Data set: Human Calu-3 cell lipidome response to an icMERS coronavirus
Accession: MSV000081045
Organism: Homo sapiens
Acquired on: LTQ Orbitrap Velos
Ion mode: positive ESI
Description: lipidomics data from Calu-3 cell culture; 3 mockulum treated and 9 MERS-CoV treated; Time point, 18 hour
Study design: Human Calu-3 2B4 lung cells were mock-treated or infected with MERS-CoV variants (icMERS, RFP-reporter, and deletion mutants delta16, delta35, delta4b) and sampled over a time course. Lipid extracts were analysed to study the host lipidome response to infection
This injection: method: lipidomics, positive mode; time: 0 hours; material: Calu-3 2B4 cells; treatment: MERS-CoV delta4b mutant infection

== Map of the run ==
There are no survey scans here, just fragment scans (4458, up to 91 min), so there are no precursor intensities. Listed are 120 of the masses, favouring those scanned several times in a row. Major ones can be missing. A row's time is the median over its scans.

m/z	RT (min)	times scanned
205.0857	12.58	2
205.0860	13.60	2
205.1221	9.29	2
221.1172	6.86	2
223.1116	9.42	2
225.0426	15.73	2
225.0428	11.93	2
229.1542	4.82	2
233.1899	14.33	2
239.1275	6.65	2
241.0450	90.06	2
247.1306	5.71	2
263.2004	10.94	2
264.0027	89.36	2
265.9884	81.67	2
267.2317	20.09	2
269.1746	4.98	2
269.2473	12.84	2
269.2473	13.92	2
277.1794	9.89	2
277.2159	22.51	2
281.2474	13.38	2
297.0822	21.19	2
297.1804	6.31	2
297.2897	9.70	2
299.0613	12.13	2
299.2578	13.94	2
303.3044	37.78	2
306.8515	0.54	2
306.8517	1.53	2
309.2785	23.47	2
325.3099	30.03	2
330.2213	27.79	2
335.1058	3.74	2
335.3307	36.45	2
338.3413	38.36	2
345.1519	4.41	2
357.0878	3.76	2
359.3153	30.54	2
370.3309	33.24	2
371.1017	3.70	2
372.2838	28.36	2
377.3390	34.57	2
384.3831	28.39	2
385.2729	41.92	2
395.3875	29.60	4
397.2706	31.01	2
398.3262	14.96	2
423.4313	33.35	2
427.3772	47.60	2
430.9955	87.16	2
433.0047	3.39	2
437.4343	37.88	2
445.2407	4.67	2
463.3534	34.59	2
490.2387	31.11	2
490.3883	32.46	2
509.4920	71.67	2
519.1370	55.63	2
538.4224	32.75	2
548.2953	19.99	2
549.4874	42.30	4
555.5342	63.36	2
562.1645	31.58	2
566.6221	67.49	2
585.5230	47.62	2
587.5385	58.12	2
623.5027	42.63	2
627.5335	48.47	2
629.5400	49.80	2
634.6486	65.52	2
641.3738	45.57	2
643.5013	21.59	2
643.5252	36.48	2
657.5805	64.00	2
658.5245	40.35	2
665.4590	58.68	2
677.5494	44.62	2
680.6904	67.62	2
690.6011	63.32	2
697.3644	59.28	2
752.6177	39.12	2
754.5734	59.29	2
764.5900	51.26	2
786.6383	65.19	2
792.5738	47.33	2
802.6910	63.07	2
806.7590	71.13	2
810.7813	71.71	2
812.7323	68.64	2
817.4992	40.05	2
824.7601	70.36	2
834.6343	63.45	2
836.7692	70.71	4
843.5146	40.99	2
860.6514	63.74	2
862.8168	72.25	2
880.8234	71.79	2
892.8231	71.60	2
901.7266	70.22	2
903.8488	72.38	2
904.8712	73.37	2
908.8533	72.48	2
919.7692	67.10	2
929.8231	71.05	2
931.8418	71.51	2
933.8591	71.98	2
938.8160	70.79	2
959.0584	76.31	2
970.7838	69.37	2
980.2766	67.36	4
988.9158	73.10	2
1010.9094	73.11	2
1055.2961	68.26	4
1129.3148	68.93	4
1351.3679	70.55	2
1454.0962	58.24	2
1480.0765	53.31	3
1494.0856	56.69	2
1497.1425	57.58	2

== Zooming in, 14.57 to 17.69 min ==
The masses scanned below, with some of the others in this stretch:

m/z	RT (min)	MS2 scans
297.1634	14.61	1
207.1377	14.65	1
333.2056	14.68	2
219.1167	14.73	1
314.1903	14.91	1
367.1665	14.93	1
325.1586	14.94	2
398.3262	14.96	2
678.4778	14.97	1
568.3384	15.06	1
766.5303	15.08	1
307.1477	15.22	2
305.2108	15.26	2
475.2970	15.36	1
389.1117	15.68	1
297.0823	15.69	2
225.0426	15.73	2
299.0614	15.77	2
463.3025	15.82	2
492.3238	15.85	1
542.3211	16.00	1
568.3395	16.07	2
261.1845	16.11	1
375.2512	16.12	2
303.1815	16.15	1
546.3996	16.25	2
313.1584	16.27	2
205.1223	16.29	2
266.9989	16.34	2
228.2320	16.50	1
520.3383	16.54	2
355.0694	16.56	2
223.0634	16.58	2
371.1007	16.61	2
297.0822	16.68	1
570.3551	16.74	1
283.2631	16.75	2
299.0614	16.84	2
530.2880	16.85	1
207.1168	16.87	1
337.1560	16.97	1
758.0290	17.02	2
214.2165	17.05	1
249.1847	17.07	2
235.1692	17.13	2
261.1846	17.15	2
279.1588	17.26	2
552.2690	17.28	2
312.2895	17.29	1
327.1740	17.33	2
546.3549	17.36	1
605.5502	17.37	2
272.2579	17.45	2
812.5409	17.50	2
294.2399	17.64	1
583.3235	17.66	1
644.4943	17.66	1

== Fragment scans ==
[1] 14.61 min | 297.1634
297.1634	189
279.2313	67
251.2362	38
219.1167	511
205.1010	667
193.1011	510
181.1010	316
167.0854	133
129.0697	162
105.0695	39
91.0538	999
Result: Composition C23H21+; not identified further. Estimated probability 0.94.
Assigned peaks: 91.0538 = C7H7+; 129.0697 = C10H9+; 167.0854 = C13H11+; 181.1010 = C14H13+; 193.1011 = C15H13+; 205.1010 = C16H13+ (C7H8 lost); 219.1167 = C17H15+ (C6H6 lost); 297.1634 = C23H21+ (precursor)

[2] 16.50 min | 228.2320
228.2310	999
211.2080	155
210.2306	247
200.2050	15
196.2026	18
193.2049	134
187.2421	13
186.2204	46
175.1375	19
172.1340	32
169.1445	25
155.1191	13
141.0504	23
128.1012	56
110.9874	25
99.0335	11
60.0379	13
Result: Ion formula probably C14H30NO+. A better scan would help confirm this.

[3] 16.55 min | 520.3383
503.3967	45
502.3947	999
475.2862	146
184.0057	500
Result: Composition C26H51NO7P+; not identified further. A better scan would help confirm this. Much of the strong signal is not assigned to this ion.

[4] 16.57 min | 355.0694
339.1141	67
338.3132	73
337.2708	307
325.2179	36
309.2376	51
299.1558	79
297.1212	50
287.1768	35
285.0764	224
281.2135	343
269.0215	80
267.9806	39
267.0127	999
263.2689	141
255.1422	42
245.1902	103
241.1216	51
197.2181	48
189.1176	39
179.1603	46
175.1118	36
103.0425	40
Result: Likely siloxane background ion. A better scan would help confirm this. Estimated probability 0.93.

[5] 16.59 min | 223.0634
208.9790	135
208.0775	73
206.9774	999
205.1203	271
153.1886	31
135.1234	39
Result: Likely siloxane background ion. A better scan would help confirm this. Estimated probability 0.93.

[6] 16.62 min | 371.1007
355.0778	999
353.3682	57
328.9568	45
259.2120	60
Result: Likely siloxane background ion. A better scan would help confirm this. Estimated probability 0.93.

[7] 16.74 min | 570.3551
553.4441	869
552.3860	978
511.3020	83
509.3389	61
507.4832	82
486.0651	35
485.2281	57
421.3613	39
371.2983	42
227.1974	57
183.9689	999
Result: Composition C30H53NO7P+; not identified further. A better scan would help confirm this. Much of the strong signal is not assigned to this ion.

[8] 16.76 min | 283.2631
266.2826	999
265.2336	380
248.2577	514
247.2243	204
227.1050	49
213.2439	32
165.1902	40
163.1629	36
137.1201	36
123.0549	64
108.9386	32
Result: Composition C18H35O2+; not identified further. A better scan would help confirm this. Much of the strong signal is not assigned to this ion.

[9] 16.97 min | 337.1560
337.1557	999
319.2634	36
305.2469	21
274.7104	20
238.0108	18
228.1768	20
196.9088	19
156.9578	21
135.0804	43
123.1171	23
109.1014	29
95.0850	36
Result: Ion formula probably C19H26ClO3+.

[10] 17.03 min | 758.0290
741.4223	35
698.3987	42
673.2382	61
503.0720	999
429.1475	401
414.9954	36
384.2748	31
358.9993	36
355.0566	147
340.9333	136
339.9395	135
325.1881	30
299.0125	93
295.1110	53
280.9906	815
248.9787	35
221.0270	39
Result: Likely siloxane background ion. A better scan would help confirm this. Estimated probability 0.93.

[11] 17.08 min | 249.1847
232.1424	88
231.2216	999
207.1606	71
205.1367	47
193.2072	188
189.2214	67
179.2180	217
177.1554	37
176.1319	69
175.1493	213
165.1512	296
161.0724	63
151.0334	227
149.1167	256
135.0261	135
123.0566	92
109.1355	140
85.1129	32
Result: Composition C16H25O2+; not identified further. A better scan would help confirm this. Much of the strong signal is not assigned to this ion.

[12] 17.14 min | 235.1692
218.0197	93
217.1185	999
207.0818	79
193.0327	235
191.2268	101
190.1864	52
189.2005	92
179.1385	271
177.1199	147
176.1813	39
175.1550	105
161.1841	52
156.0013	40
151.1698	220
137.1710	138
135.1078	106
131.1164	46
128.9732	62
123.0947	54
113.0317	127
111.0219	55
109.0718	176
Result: Ion formula probably C15H23O2+. A better scan would help confirm this. Much of the strong signal is not assigned to this ion.

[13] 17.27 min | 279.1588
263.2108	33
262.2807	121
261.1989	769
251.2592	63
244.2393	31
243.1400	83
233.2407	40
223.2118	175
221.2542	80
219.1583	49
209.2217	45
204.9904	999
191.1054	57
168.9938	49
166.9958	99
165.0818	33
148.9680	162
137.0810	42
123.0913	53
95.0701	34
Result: Composition C16H23O4+; not identified further. A better scan would help confirm this. Much of the strong signal is not assigned to this ion.

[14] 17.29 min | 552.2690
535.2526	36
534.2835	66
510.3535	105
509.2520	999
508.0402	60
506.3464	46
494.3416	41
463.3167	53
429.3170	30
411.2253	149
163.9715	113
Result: C26H44NNaO8P+; most likely C26H44NO8P as [M+Na]+. No structure assigned. A better scan would help confirm this. Estimated probability 0.91.
Candidates for C26H44NO8P [M+Na]+, with the chance of each: CCCCCC=CCC=CCC=CCC=CCCCC(=O)OC(COC=O)COP(=O)(O)OCCN (in silico): 13%; CCCCCC=CCC=CCC=CCC=CCCCC(=O)OCC(COP(=O)(O)OCCN)OC=O (in silico): 6%; other: 81%
Assigned peaks: 163.9715 = CH4NNaO5P+

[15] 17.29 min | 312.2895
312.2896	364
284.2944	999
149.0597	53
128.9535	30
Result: C19H38NO2+; most likely C19H37NO2 as [M+H]+. No structure assigned. Estimated probability 0.72.
Candidates for C19H37NO2 [M+H]+, with the chance of each: N-formyloctadecanamide, CCCCCCCCCCCCCCCCCC(=O)NC=O: 22%; other: 78%
Assigned peaks: 284.2944 = C18H38NO+ (CO lost); 312.2896 = C19H38NO2+ (precursor)

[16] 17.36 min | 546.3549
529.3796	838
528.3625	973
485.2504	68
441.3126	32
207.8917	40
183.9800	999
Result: Composition C28H53NO7P+; not identified further. A better scan would help confirm this. Much of the strong signal is not assigned to this ion.

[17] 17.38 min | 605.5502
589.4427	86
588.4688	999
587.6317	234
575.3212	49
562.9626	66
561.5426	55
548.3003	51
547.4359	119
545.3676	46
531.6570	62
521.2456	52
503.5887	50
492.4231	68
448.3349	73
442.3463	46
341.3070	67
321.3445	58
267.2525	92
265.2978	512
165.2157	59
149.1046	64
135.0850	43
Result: Composition C39H73O4+; not identified further. A better scan would help confirm this.

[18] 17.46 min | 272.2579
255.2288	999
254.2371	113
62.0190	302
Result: Composition C16H34NO2+; not identified further.

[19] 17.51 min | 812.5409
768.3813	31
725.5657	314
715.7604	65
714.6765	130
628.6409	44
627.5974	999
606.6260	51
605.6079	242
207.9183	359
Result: Ion formula probably C44H79NO10P+. A better scan would help confirm this.

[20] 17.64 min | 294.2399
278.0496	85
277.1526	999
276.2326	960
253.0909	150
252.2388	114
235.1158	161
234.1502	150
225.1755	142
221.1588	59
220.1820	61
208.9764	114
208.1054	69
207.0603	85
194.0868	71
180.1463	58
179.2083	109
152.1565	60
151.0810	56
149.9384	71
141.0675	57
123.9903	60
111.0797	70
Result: Composition C16H33NNaO2+; not identified further. Another ion of the same compound would help confirm this.

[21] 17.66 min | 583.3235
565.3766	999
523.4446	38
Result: Ion formula probably C32H48NaO8+. A better scan would help confirm this. Much of the strong signal is not assigned to this ion.

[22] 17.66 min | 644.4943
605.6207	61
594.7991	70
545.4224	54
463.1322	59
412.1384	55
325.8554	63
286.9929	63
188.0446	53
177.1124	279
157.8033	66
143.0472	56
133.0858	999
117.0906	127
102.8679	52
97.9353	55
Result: [M+NH4]+ of C32H66O11; a weak lead is CCCCCCCCCCCCOCCOCCOCCOCCOCCOCCOCCOCCOCCOCCO or something close to it. A better scan would help confirm this. Estimated probability 0.53.
Assigned peaks: 117.0906 = C6H13O2+; 133.0858 = C6H13O3+; 177.1124 = C8H17O4+

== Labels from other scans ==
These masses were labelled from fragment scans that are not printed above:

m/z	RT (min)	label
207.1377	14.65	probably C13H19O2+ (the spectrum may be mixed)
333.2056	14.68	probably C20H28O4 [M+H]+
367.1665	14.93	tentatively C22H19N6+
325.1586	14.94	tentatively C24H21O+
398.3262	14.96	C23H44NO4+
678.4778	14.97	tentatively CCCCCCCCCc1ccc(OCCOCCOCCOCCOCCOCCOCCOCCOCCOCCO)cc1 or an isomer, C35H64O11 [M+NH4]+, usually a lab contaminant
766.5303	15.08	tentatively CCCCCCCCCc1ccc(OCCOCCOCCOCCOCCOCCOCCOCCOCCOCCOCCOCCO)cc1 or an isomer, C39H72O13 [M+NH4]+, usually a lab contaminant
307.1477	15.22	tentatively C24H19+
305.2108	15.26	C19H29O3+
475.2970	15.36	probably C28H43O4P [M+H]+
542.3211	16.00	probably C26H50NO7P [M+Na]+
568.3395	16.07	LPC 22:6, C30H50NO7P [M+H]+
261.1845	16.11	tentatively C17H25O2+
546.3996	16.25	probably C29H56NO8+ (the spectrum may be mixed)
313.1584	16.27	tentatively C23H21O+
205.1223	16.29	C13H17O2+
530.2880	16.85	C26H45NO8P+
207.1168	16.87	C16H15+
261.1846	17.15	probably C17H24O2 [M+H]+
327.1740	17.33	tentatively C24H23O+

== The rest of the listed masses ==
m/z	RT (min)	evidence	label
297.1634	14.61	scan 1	C23H21+
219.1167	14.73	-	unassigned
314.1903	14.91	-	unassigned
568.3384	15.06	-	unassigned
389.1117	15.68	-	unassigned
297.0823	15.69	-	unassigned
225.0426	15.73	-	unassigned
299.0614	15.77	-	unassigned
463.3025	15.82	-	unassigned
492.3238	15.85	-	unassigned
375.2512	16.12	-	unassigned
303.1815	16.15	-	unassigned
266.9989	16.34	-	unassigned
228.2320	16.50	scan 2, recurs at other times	tentatively C14H30NO+ (perhaps background, or a peak's tail)
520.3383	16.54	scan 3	probably C26H51NO7P+ (the spectrum may be mixed)
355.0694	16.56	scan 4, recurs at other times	probably a siloxane background ion (perhaps background, or a peak's tail)
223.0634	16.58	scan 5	probably a siloxane background ion
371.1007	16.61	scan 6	probably a siloxane background ion
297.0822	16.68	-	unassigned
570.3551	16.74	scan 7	probably C30H53NO7P+ (the spectrum may be mixed)
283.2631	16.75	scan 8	probably C18H35O2+ (the spectrum may be mixed)
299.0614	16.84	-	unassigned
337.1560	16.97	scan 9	tentatively C19H26ClO3+
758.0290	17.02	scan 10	probably a siloxane background ion
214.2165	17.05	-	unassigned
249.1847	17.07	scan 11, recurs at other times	probably C16H25O2+ (the spectrum may be mixed) (perhaps background, or a peak's tail)
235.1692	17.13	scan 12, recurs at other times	tentatively C15H23O2+ (the spectrum may be mixed) (perhaps background, or a peak's tail)
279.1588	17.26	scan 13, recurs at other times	probably C16H23O4+ (the spectrum may be mixed) (perhaps background, or a peak's tail)
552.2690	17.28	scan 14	probably C26H44NO8P [M+Na]+
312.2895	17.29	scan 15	probably C19H37NO2 [M+H]+
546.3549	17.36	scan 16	probably C28H53NO7P+ (the spectrum may be mixed)
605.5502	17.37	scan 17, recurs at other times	probably C39H73O4+ (perhaps background, or a peak's tail)
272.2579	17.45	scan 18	probably C16H34NO2+
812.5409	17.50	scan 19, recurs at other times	tentatively C44H79NO10P+ (perhaps background, or a peak's tail)
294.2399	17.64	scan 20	probably C16H33NNaO2+
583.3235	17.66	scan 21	tentatively C32H48NaO8+ (the spectrum may be mixed)
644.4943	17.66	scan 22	tentatively CCCCCCCCCCCCOCCOCCOCCOCCOCCOCCOCCOCCOCCOCCO or an isomer, C32H66O11 [M+NH4]+, usually a lab contaminant